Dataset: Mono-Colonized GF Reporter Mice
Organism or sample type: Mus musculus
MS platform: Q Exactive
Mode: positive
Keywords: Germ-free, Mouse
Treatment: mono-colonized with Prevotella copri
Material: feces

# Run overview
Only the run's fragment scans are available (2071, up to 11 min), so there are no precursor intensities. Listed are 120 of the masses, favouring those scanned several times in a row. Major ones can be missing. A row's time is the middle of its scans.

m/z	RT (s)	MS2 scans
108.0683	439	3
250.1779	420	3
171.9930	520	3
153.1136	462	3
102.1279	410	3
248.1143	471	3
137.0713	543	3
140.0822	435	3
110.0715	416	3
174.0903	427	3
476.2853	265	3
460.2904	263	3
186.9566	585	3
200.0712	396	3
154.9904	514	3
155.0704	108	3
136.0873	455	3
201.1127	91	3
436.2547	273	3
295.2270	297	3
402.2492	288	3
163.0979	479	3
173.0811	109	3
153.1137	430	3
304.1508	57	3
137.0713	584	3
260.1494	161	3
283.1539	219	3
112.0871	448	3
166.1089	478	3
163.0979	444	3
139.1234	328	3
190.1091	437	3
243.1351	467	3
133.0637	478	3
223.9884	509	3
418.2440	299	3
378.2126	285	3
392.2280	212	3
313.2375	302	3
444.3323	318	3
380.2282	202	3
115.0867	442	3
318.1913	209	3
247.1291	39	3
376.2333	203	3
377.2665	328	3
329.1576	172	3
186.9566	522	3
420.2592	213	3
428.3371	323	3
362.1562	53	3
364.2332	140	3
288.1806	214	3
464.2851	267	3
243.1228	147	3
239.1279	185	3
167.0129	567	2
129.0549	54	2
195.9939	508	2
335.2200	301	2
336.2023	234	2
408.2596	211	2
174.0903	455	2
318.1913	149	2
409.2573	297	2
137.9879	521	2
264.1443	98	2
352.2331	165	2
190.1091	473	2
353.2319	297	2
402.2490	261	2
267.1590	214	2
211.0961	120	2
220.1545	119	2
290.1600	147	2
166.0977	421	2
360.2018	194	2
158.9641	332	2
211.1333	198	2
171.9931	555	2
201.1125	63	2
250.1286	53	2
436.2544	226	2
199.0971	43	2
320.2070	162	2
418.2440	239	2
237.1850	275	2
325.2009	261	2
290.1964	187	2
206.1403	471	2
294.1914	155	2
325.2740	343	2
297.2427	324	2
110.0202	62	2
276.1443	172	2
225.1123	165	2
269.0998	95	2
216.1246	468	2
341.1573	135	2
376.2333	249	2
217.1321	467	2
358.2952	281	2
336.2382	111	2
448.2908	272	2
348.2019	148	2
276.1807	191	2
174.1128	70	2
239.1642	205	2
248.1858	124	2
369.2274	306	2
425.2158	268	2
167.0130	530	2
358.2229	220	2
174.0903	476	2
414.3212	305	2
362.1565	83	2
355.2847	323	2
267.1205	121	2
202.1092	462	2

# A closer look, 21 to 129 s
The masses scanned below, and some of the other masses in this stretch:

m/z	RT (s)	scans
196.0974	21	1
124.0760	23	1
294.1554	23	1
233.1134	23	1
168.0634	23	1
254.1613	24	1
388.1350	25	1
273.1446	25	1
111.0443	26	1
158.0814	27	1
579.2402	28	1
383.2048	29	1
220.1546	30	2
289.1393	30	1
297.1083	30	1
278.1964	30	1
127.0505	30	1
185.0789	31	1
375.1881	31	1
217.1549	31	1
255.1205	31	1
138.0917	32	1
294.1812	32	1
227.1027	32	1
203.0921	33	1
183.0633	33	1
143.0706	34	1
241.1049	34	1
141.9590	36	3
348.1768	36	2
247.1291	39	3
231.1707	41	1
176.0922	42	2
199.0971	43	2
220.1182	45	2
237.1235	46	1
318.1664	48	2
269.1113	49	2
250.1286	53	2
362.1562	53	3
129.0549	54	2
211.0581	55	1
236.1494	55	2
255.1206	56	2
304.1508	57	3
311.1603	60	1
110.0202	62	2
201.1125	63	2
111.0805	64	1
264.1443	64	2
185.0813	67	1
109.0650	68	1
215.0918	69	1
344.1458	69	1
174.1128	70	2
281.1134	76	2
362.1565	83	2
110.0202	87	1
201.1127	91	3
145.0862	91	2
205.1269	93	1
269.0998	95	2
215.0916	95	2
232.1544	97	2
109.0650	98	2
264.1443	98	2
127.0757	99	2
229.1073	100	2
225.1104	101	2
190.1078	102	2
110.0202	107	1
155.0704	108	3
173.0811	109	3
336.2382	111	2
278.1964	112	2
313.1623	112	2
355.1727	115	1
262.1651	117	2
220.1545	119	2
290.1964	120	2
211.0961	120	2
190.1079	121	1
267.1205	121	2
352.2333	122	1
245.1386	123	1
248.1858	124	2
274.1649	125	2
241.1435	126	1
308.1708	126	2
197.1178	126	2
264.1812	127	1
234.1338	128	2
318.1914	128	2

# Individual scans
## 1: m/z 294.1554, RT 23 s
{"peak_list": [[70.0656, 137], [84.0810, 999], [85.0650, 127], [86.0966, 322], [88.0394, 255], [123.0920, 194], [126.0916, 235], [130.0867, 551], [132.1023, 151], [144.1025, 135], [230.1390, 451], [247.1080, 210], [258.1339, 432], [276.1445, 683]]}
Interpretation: C12H24NO7+; most likely C12H23NO7 as [M+H]+. No structure assigned. (p = 0.99).
Structure candidates for C12H23NO7 [M+H]+, most likely first: 0.21 CC(C)CC(NC(C=O)C(O)C(O)C(O)CO)C(=O)O; 0.79 something else
Peak assignments: m/z 70.0656 C4H8N+; m/z 84.0810 C5H10N+; m/z 85.0650 C5H9O+; m/z 86.0966 C5H12N+; m/z 88.0394 C3H6NO2+; m/z 126.0916 C7H12NO+; m/z 130.0867 C6H12NO2+; m/z 132.1023 C6H14NO2+; m/z 144.1025 C7H14NO2+; m/z 230.1390 C11H20NO4+ loss of CH2O2 + H2O; m/z 258.1339 C12H20NO5+ loss of 2 H2O; m/z 276.1445 C12H22NO6+ loss of H2O

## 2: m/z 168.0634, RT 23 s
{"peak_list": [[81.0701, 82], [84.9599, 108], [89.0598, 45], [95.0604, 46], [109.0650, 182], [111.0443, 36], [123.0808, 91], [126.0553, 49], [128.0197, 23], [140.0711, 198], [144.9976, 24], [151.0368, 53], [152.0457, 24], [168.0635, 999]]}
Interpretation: Ion formula C6H11NNaO3+; adduct and structure open. This ion alone may not settle the call.

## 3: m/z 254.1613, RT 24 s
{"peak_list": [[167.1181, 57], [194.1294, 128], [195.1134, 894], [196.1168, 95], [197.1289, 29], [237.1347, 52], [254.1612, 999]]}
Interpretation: [M+H]+ of C11H19N5O2; a weak lead is Verpacamide A, NC(N)=NCCCC1NC(=O)C2CCCN2C1=O or something close to it. (p = 0.60). Class: Carboxylic acids and derivatives.
Peak assignments: m/z 167.1181 C9H15N2O+ loss of C2H5N3O; m/z 194.1294 C10H16N3O+ loss of CH4N2O; m/z 195.1134 C10H15N2O2+ loss of CH5N3; m/z 237.1347 C11H17N4O2+ loss of NH3; m/z 254.1612 C11H20N5O2+ (precursor)

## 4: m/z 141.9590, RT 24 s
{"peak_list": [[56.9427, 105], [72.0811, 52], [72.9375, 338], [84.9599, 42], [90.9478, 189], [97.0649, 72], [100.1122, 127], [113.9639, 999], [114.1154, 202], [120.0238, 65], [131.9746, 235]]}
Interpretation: Likely inorganic or metal-containing ion. (p = 0.80)

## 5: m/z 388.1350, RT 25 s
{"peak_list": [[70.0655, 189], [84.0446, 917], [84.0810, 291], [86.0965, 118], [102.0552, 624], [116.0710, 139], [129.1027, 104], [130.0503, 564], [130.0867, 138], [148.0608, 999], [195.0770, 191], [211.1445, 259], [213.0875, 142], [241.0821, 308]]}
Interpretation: Ion formula probably C15H22N3O9+. (p = 0.69).
Structure candidates for C15H21N3O9 [M+H]+, most likely first: 0.11 O=C(O)CCC(NC(=O)C(CCC(=O)O)NC(=O)C1CCC(=O)N1)C(=O)O (in silico); 0.89 something else
Peak assignments: m/z 70.0655 C4H8N+; m/z 84.0446 C4H6NO+; m/z 84.0810 C5H10N+; m/z 86.0965 C5H12N+; m/z 102.0552 C4H8NO2+; m/z 116.0710 C5H10NO2+; m/z 129.1027 C6H13N2O+; m/z 130.0503 C5H8NO3+; m/z 130.0867 C6H12NO2+; m/z 148.0608 C5H10NO4+; m/z 195.0770 C9H11N2O3+; m/z 211.1445 C11H19N2O2+; m/z 213.0875 C9H13N2O4+; m/z 241.0821 C10H13N2O5+

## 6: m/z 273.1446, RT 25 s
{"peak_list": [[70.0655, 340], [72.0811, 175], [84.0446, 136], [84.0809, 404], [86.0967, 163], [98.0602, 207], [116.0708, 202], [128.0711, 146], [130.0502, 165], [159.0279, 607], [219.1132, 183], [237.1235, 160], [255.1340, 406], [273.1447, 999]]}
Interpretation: C12H21N2O5+; most likely C12H20N2O5 as [M+H]+. No structure assigned. (p = 0.95). Class: Diazines.
Structure candidates for C12H20N2O5 [M+H]+, most likely first: 0.06 4-[5-(3,4-dihydroxybutyl)pyrazin-2-yl]butane-1,2,3-triol, OCC(O)CCc1cnc(CC(O)C(O)CO)cn1; 0.05 1-[6-(4-hydroxybutyl)pyrazin-2-yl]butane-1,2,3,4-tetrol, OCCCCc1cncc(C(O)C(O)C(O)CO)n1; 0.89 something else
Peak assignments: m/z 70.0655 C4H8N+; m/z 72.0811 C4H10N+; m/z 84.0446 C4H6NO+; m/z 84.0809 C5H10N+; m/z 86.0967 C5H12N+; m/z 98.0602 C5H8NO+; m/z 116.0708 C5H10NO2+; m/z 128.0711 C6H10NO2+; m/z 130.0502 C5H8NO3+; m/z 219.1132 C12H15N2O2+ loss of 3 H2O; m/z 237.1235 C12H17N2O3+ loss of 2 H2O; m/z 255.1340 C12H19N2O4+ loss of H2O; m/z 273.1447 C12H21N2O5+ (precursor)

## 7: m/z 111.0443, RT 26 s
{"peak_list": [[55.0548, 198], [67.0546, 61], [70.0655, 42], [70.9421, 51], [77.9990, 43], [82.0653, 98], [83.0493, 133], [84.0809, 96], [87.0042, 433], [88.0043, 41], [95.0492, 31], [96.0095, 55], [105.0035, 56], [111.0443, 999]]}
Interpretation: Precursor loses CO to 83.0493, CO2 to 67.0546. Small ions: 95.0492 C6H7O+, 83.0493 C5H7O+, 67.0546 C5H7+, 55.0548 C4H7+.

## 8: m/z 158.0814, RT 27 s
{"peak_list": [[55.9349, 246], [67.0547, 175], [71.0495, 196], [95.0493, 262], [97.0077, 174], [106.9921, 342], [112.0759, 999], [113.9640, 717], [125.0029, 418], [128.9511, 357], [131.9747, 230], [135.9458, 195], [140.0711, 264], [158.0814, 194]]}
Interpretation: C7H12NO3+; most likely C7H11NO3 as [M+H]+. No structure assigned. Some main peaks are unassigned, so the spectrum may be mixed.

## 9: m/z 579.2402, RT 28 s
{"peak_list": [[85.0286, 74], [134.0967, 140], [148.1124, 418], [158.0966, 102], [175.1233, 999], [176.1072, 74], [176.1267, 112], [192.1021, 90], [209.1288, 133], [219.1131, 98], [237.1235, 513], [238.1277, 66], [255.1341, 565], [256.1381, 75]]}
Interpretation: Precursor loses C12H20O10 to 255.1341. Small ions: 158.0966 C11H12N+, 148.1124 C10H14N+, 134.0967 C9H12N+, 85.0286 C4H5O2+.

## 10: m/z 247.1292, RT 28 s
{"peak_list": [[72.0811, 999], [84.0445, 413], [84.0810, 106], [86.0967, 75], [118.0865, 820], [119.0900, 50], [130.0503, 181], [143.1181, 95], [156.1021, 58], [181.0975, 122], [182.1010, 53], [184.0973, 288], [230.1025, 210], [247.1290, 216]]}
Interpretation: [M+H]+ of C10H18N2O5; best candidate, uncertain: gamma-glutamylvaline, CC(C)C(NC(=O)CCC(N)C(=O)O)C(=O)O. (p = 0.68). Class: Carboxylic acids and derivatives.
Structure candidates for C10H18N2O5 [M+H]+, most likely first: 0.68 gamma-glutamylvaline, CC(C)C(NC(=O)CCC(N)C(=O)O)C(=O)O; 0.04 2-amino-5-[[(1S)-1-carboxybutyl]amino]-5-oxopentanoic acid, CCCC(NC(=O)CCC(N)C(=O)O)C(=O)O; 0.28 something else
Peak assignments: m/z 72.0811 C4H10N+; m/z 84.0445 C4H6NO+; m/z 84.0810 C5H10N+; m/z 86.0967 C5H12N+; m/z 118.0865 C5H12NO2+; m/z 130.0503 C5H8NO3+; m/z 143.1181 C7H15N2O+; m/z 156.1021 C8H14NO2+ loss of C2H5NO3; m/z 181.0975 C9H13N2O2+; m/z 184.0973 C9H14NO3+ loss of CH5NO2; m/z 230.1025 C10H16NO5+ loss of NH3; m/z 247.1290 C10H19N2O5+ (precursor)

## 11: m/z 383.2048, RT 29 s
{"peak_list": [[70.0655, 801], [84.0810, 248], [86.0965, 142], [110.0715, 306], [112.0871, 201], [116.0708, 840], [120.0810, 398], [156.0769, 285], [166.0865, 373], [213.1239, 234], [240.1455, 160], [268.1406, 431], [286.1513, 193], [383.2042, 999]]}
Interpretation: C16H27N6O5+; most likely C16H26N6O5 as [M+H]+. No structure assigned. (p = 0.80).
Structure candidates for C16H26N6O5 [M+H]+, most likely first: 0.15 N=C(N)NCCCC(NC(=O)C1CCC(=O)N1)C(=O)N1CCCC1C(=O)O (in silico); 0.85 something else
Peak assignments: m/z 70.0655 C4H8N+; m/z 84.0810 C5H10N+; m/z 86.0965 C5H12N+; m/z 110.0715 C5H8N3+; m/z 112.0871 C5H10N3+; m/z 116.0708 C5H10NO2+; m/z 120.0810 C8H10N+; m/z 156.0769 C6H10N3O2+; m/z 166.0865 C9H12NO2+; m/z 213.1239 C10H17N2O3+; m/z 240.1455 C10H18N5O2+; m/z 268.1406 C11H18N5O3+; m/z 286.1513 C11H20N5O4+ loss of C5H7NO; m/z 383.2042 C16H27N6O5+ (precursor)

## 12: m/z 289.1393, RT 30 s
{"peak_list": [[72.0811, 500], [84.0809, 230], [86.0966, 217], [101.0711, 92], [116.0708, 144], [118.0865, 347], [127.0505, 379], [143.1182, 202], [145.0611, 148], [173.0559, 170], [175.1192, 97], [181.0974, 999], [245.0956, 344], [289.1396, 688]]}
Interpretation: C12H21N2O6+; most likely C12H20N2O6 as [M+H]+. No structure assigned. A better scan would help confirm this. (p = 0.76).
Peak assignments: m/z 72.0811 C4H10N+; m/z 84.0809 C5H10N+; m/z 86.0966 C5H12N+; m/z 101.0711 C4H9N2O+; m/z 116.0708 C5H10NO2+; m/z 118.0865 C5H12NO2+; m/z 127.0505 C5H7N2O2+; m/z 143.1182 C7H15N2O+; m/z 145.0611 C5H9N2O3+; m/z 173.0559 C6H9N2O4+; m/z 181.0974 C9H13N2O2+; m/z 289.1396 C12H21N2O6+ (precursor)

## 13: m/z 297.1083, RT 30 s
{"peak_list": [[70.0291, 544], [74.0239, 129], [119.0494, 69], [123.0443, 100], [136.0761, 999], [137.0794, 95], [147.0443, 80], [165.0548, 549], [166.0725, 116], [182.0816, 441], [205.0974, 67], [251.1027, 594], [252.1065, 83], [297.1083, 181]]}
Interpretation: [M+H]+ of C13H16N2O6; best candidate, uncertain: NC(CC(=O)NC(Cc1ccc(O)cc1)C(=O)O)C(=O)O. (p = 0.62).
Structure candidates for C13H16N2O6 [M+H]+, most likely first: 0.62 NC(CC(=O)NC(Cc1ccc(O)cc1)C(=O)O)C(=O)O; 0.09 Aspartyltyrosine, NC(CC(=O)O)C(=O)NC(Cc1ccc(O)cc1)C(=O)O; 0.29 something else
Peak assignments: m/z 70.0291 C3H4NO+; m/z 74.0239 C2H4NO2+; m/z 119.0494 C8H7O+; m/z 123.0443 C7H7O2+; m/z 136.0761 C8H10NO+; m/z 147.0443 C9H7O2+; m/z 165.0548 C9H9O3+; m/z 182.0816 C9H12NO3+; m/z 205.0974 C11H13N2O2+ loss of C2H4O4; m/z 251.1027 C12H15N2O4+ loss of CH2O2; m/z 297.1083 C13H17N2O6+ (precursor)

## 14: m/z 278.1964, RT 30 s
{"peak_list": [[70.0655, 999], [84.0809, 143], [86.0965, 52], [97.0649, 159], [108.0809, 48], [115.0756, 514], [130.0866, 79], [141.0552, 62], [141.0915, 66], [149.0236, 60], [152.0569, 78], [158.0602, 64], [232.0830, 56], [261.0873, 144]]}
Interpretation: Tentative formulas, best first: C13H28NO5+, score 0.52. If C13H28NO5+: peaks explained: 141.0915 C8H13O2+, 141.0552 C7H9O3+, 115.0756 C6H11O2+, 97.0649 C6H9O+.

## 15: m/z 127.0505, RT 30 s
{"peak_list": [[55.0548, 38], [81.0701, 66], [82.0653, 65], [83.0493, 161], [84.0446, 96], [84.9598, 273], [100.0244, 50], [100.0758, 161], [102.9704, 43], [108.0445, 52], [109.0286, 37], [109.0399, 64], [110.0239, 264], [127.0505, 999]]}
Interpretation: Ion formula C5H7N2O2+; adduct and structure open.

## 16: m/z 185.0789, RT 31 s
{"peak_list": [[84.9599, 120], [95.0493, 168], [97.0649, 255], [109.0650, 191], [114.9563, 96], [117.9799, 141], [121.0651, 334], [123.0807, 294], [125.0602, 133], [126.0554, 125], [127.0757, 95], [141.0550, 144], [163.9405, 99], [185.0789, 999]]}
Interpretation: Small ions: 141.0550 C7H9O3+, 126.0554 C6H8NO2+.

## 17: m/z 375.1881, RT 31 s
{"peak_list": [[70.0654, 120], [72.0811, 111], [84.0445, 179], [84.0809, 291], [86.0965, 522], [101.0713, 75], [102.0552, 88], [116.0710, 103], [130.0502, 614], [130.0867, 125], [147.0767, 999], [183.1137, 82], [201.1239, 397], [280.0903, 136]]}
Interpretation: [M+H]+ of C15H26N4O7; a weak lead is Leu-Asp-Gln, CC(C)CC(N)C(=O)NC(CC(=O)O)C(=O)NC(CCC(N)=O)C(=O)O or something close to it. (p = 0.51).
Peak assignments: m/z 70.0654 C4H8N+; m/z 72.0811 C4H10N+; m/z 84.0445 C4H6NO+; m/z 84.0809 C5H10N+; m/z 86.0965 C5H12N+; m/z 101.0713 C4H9N2O+; m/z 102.0552 C4H8NO2+; m/z 116.0710 C5H10NO2+; m/z 130.0502 C5H8NO3+; m/z 130.0867 C6H12NO2+; m/z 147.0767 C5H11N2O3+; m/z 183.1137 C9H15N2O2+; m/z 201.1239 C9H17N2O3+

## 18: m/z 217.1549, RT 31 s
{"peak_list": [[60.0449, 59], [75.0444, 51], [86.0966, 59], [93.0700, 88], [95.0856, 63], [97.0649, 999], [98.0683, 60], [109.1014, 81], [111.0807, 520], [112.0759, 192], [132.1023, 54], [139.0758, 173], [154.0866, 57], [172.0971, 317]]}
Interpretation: C10H21N2O3+; most likely C10H17NO3 as [M+NH4]+. No structure assigned. (p = 0.79).
Peak assignments: m/z 60.0449 C2H6NO+; m/z 75.0444 C3H7O2+; m/z 86.0966 C5H12N+; m/z 93.0700 C7H9+; m/z 95.0856 C7H11+; m/z 97.0649 C6H9O+; m/z 109.1014 C8H13+; m/z 111.0807 C7H11O+; m/z 112.0759 C6H10NO+; m/z 132.1023 C6H14NO2+ loss of C4H7NO; m/z 139.0758 C8H11O2+; m/z 154.0866 C8H12NO2+; m/z 172.0971 C8H14NO3+ loss of C2H7N

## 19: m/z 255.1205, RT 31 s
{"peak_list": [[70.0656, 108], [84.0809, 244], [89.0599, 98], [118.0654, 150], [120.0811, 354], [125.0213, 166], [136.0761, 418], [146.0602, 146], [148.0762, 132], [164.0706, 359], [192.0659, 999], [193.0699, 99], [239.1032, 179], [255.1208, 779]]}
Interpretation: Small ions: 136.0761 C8H10NO+, 120.0811 C8H10N+, 118.0654 C8H8N+, 89.0599 C4H9O2+, 84.0809 C5H10N+, 70.0656 C4H8N+. Often a marker: 136.0761 (tyrosine immonium), 120.0811 (phenylalanine immonium), 84.0809 (lysine or pipecolate immonium); isomers are possible.

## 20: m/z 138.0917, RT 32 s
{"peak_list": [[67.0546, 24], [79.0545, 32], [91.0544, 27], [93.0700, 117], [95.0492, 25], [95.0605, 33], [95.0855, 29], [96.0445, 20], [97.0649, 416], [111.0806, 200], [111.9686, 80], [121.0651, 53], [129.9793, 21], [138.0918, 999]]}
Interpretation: Ion formula C8H12NO+; adduct and structure open. A better scan would help confirm this. (p = 0.97).
Peak assignments: m/z 67.0546 C5H7+ loss of C3H5NO; m/z 79.0545 C6H7+ loss of C2H5NO; m/z 91.0544 C7H7+ loss of CH5NO; m/z 93.0700 C7H9+ loss of CH3NO; m/z 95.0492 C6H7O+ loss of C2H5N; m/z 95.0855 C7H11+ loss of HNCO; m/z 96.0445 C5H6NO+ loss of C3H6; m/z 97.0649 C6H9O+ loss of C2H3N; m/z 111.0806 C7H11O+ loss of HCN; m/z 121.0651 C8H9O+ loss of NH3; m/z 138.0918 C8H12NO+ (precursor)

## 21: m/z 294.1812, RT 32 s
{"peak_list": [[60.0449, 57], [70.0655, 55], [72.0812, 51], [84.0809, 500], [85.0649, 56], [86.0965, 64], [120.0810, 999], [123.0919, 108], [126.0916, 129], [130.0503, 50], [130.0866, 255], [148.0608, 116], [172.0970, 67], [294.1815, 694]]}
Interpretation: Ion formula probably C15H24N3O3+. (p = 0.66). Class: Carboxylic acids and derivatives.
Structure candidates for C15H23N3O3 [M+H]+, most likely first: 0.41 phenylalanyllysine, NCCCCC(NC(=O)C(N)Cc1ccccc1)C(=O)O; 0.59 something else
Peak assignments: m/z 60.0449 C2H6NO+; m/z 70.0655 C4H8N+; m/z 72.0812 C4H10N+; m/z 84.0809 C5H10N+; m/z 85.0649 C5H9O+; m/z 86.0965 C5H12N+; m/z 120.0810 C8H10N+; m/z 126.0916 C7H12NO+; m/z 130.0503 C5H8NO3+; m/z 130.0866 C6H12NO2+; m/z 172.0970 C8H14NO3+; m/z 294.1815 C15H24N3O3+ (precursor)

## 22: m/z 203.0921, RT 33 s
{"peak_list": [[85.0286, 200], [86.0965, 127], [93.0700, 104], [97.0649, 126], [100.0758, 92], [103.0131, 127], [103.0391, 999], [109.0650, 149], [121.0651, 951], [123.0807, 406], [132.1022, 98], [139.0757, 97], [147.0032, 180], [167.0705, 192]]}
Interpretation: Precursor loses 2 H2O to 167.0705. Small ions: 109.0650 C7H9O+, 103.0391 C4H7O3+, 100.0758 C5H10NO+, 97.0649 C6H9O+, 93.0700 C7H9+, 85.0286 C4H5O2+.

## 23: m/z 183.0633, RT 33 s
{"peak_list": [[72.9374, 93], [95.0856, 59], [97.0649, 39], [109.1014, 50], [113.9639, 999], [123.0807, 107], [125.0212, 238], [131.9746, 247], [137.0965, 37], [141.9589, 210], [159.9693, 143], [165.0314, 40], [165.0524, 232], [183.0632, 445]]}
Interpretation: Ion formula C7H12NaO4+; adduct and structure open. This ion alone may not settle the call. Some main peaks are unassigned, so the spectrum may be mixed.

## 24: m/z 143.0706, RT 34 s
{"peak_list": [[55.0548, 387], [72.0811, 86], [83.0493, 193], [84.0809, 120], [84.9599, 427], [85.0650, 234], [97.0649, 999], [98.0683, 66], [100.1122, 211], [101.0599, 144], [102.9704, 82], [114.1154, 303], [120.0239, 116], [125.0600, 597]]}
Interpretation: Precursor loses H2O to 125.0600, C2H2O to 101.0599, CH2O2 to 97.0649, C2H4O2 to 83.0493. Small ions: 125.0600 C7H9O2+, 101.0599 C5H9O2+, 97.0649 C6H9O+, 85.0650 C5H9O+, 83.0493 C5H7O+, 55.0548 C4H7+.

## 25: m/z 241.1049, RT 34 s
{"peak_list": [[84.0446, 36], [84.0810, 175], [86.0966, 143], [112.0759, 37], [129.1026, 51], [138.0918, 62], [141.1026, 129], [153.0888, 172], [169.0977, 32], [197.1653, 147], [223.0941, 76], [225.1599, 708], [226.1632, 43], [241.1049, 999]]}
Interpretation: Precursor loses H2O to 223.0941. Small ions: 138.0918 C8H12NO+, 129.1026 C6H13N2O+, 112.0759 C6H10NO+, 86.0966 C5H12N+, 84.0810 C5H10N+, 84.0446 C4H6NO+. Often a marker: 86.0966 (leucine or isoleucine immonium), 84.0810 (lysine or pipecolate immonium); isomers are possible.

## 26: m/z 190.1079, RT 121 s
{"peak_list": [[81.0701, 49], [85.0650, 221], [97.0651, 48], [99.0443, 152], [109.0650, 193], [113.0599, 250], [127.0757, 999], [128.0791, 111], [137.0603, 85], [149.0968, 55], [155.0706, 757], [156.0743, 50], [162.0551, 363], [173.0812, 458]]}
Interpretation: C8H16NO4+; most likely C8H12O4 as [M+NH4]+. No structure assigned. (p = 0.94).
Structure candidates for C8H12O4 [M+NH4]+, most likely first: 0.11 CC1(CCC(=O)O)CCC(=O)O1 (in silico); 0.08 2-(7-oxooxepan-2-yl)acetic acid, O=C(O)CC1CCCCC(=O)O1; 0.04 CC1(C)OC(=O)CC1CC(=O)O; 0.04 2-(3,3-dimethyl-5-oxooxolan-2-yl)acetic acid, CC1(C)CC(=O)OC1CC(=O)O; 0.73 something else
Peak assignments: m/z 81.0701 C6H9+; m/z 85.0650 C5H9O+; m/z 97.0651 C6H9O+ loss of C2H7NO3; m/z 99.0443 C5H7O2+ loss of C3H9NO2; m/z 109.0650 C7H9O+; m/z 113.0599 C6H9O2+ loss of C2H7NO2; m/z 127.0757 C7H11O2+ loss of CH5NO2; m/z 137.0603 C8H9O2+ loss of 2 H2O + NH3; m/z 155.0706 C8H11O3+ loss of H2O + NH3; m/z 173.0812 C8H13O4+ loss of NH3

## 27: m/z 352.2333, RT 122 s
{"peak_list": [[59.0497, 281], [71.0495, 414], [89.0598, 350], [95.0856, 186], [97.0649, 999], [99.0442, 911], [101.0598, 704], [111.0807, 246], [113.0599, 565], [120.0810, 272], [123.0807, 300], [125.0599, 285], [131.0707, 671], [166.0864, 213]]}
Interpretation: Ion formula C16H34NO7+; adduct and structure open. (p = 0.98).
Peak assignments: m/z 59.0497 C3H7O+; m/z 71.0495 C4H7O+; m/z 89.0598 C4H9O2+; m/z 95.0856 C7H11+; m/z 97.0649 C6H9O+; m/z 99.0442 C5H7O2+; m/z 101.0598 C5H9O2+; m/z 111.0807 C7H11O+; m/z 113.0599 C6H9O2+; m/z 125.0599 C7H9O2+; m/z 131.0707 C6H11O3+; m/z 166.0864 C9H12NO2+

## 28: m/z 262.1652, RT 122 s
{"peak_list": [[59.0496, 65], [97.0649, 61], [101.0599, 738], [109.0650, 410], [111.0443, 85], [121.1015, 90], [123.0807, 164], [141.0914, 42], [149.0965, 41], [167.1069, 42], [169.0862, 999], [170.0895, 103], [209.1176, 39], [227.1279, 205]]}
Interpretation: C12H24NO5+; most likely C12H20O5 as [M+NH4]+. No structure assigned. (p = 0.98).
Peak assignments: m/z 59.0496 C3H7O+; m/z 97.0649 C6H9O+; m/z 101.0599 C5H9O2+; m/z 109.0650 C7H9O+; m/z 111.0443 C6H7O2+; m/z 141.0914 C8H13O2+; m/z 149.0965 C10H13O+; m/z 167.1069 C10H15O2+; m/z 169.0862 C9H13O3+; m/z 227.1279 C12H19O4+ loss of H2O + NH3

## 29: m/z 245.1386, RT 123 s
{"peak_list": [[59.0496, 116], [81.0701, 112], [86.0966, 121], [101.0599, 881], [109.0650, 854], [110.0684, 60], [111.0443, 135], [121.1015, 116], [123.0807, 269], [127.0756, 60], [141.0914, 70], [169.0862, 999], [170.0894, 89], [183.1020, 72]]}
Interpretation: Best formula C12H20O5 as [M+H]+; not identified further.
Peak assignments: m/z 59.0496 C3H7O+; m/z 81.0701 C6H9+; m/z 101.0599 C5H9O2+; m/z 109.0650 C7H9O+; m/z 111.0443 C6H7O2+; m/z 127.0756 C7H11O2+; m/z 141.0914 C8H13O2+; m/z 169.0862 C9H13O3+ loss of C3H8O2; m/z 183.1020 C10H15O3+ loss of C2H6O2

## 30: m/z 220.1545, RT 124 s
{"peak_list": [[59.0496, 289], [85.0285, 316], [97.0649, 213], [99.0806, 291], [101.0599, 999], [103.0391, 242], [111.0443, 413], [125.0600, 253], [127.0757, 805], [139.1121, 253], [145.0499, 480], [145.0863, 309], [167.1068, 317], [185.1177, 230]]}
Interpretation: C10H22NO4+; most likely C10H18O4 as [M+NH4]+. No structure assigned. (p = 0.96).
Peak assignments: m/z 59.0496 C3H7O+; m/z 85.0285 C4H5O2+; m/z 97.0649 C6H9O+; m/z 99.0806 C6H11O+; m/z 101.0599 C5H9O2+; m/z 103.0391 C4H7O3+; m/z 111.0443 C6H7O2+; m/z 125.0600 C7H9O2+; m/z 127.0757 C7H11O2+; m/z 139.1121 C9H15O+; m/z 145.0863 C7H13O3+ loss of C3H9NO; m/z 167.1068 C10H15O2+ loss of 2 H2O + NH3; m/z 185.1177 C10H17O3+ loss of H2O + NH3

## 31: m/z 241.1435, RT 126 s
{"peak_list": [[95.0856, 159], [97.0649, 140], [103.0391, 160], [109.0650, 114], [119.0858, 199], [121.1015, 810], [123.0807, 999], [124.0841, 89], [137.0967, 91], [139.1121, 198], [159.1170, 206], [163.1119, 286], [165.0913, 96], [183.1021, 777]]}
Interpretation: Ion formula C13H21O4+; adduct and structure open. (p = 0.96).
Peak assignments: m/z 95.0856 C7H11+; m/z 97.0649 C6H9O+; m/z 103.0391 C4H7O3+; m/z 109.0650 C7H9O+; m/z 119.0858 C9H11+; m/z 139.1121 C9H15O+; m/z 159.1170 C12H15+; m/z 163.1119 C11H15O+ loss of C2H6O3; m/z 165.0913 C10H13O2+ loss of C3H8O2; m/z 183.1021 C10H15O3+ loss of C3H6O

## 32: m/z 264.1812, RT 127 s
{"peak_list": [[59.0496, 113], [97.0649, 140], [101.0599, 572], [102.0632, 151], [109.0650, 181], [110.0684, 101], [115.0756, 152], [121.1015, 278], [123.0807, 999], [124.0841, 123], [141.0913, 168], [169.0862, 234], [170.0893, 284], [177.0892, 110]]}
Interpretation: Ion formula C12H26NO5+; adduct and structure open. This ion alone may not settle the call. (p = 0.93).
Peak assignments: m/z 59.0496 C3H7O+; m/z 97.0649 C6H9O+; m/z 101.0599 C5H9O2+; m/z 109.0650 C7H9O+; m/z 115.0756 C6H11O2+; m/z 141.0913 C8H13O2+; m/z 169.0862 C9H13O3+

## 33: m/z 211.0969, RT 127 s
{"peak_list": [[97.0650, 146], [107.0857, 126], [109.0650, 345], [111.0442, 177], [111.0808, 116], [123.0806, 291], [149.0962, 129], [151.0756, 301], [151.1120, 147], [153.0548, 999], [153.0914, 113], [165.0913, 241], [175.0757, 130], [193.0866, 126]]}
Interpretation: Ion formula C11H15O4+; adduct and structure open. (p = 1.00).
Peak assignments: m/z 97.0650 C6H9O+; m/z 107.0857 C8H11+; m/z 109.0650 C7H9O+; m/z 111.0442 C6H7O2+; m/z 111.0808 C7H11O+; m/z 149.0962 C10H13O+ loss of CH2O3; m/z 151.0756 C9H11O2+ loss of C2H4O2; m/z 153.0548 C8H9O3+ loss of C3H6O; m/z 153.0914 C9H13O2+ loss of C2H2O2; m/z 165.0913 C10H13O2+ loss of CH2O2; m/z 175.0757 C11H11O2+ loss of 2 H2O; m/z 193.0866 C11H13O3+ loss of H2O

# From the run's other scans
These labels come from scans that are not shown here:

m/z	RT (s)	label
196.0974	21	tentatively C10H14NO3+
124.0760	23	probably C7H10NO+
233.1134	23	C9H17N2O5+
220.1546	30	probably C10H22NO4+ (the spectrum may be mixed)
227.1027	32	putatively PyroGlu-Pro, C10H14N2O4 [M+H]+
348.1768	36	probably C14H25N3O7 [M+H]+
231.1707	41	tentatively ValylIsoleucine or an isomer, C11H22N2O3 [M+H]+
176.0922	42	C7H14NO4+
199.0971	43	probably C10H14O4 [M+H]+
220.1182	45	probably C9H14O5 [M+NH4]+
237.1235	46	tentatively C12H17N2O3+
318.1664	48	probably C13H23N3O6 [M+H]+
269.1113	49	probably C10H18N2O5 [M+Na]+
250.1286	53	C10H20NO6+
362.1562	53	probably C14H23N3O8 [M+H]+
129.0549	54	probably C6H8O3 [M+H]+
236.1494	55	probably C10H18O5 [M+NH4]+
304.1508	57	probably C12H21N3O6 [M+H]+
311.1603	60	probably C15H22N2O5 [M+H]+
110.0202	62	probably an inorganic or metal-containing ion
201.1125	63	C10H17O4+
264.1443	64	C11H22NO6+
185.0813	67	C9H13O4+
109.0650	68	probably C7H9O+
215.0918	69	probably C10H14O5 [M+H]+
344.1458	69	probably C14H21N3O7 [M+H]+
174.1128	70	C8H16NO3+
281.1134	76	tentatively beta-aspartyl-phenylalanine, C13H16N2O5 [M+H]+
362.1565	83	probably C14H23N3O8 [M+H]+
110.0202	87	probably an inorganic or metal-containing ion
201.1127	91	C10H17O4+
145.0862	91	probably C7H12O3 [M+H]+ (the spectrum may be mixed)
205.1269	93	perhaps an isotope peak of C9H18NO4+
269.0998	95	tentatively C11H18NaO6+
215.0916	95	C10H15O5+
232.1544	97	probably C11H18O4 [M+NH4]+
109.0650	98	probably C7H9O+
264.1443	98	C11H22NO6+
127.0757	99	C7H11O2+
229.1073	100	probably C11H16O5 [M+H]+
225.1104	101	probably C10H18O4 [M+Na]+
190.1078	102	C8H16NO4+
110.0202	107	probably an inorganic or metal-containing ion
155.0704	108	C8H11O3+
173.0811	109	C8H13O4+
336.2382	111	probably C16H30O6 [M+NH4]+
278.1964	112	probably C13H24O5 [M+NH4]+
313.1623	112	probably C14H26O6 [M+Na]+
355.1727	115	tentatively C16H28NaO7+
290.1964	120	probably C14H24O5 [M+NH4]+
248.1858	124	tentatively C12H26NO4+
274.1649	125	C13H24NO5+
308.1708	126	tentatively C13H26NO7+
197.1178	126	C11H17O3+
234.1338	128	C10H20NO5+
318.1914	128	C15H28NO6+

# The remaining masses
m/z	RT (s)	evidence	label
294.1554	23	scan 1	probably C12H23NO7 [M+H]+
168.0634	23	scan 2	probably C6H11NNaO3+
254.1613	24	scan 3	tentatively Verpacamide A or an isomer, C11H19N5O2 [M+H]+
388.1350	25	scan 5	tentatively C15H22N3O9+
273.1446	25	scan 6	probably C12H20N2O5 [M+H]+
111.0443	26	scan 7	no label
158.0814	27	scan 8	probably C7H11NO3 [M+H]+ (the spectrum may be mixed)
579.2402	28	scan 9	no label
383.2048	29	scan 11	probably C16H26N6O5 [M+H]+
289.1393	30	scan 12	probably C12H20N2O6 [M+H]+
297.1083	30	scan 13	tentatively NC(CC(=O)NC(Cc1ccc(O)cc1)C(=O)O)C(=O)O, C13H16N2O6 [M+H]+
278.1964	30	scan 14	no label
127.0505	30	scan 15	probably C5H7N2O2+
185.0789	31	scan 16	no label
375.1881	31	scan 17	tentatively Leu-Asp-Gln or an isomer, C15H26N4O7 [M+H]+
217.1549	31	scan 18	probably C10H17NO3 [M+NH4]+
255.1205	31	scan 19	no label
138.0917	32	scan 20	probably C8H12NO+
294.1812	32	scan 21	tentatively C15H24N3O3+
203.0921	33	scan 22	no label
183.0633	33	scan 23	probably C7H12NaO4+ (the spectrum may be mixed)
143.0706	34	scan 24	no label
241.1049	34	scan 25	no label
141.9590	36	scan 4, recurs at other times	probably an inorganic or metal-containing ion (perhaps background, or a peak's tail)
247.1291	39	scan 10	tentatively gamma-glutamylvaline, C10H18N2O5 [M+H]+
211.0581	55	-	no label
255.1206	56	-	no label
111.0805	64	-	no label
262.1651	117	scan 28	probably C12H20O5 [M+NH4]+
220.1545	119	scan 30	probably C10H18O4 [M+NH4]+
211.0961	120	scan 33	C11H15O4+
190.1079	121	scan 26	probably C8H12O4 [M+NH4]+
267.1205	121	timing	probably [M+Na]+ of the molecule that gives 245.1386 (C12H20O5)
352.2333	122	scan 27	C16H34NO7+
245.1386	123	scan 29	probably C12H20O5 [M+H]+
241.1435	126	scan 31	C13H21O4+
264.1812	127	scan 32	probably C12H26NO5+

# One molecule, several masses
- At 123 s, 2 masses probably come from one molecule, C12H20O5: 245.1386 [M+H]+ and 267.1205 [M+Na]+.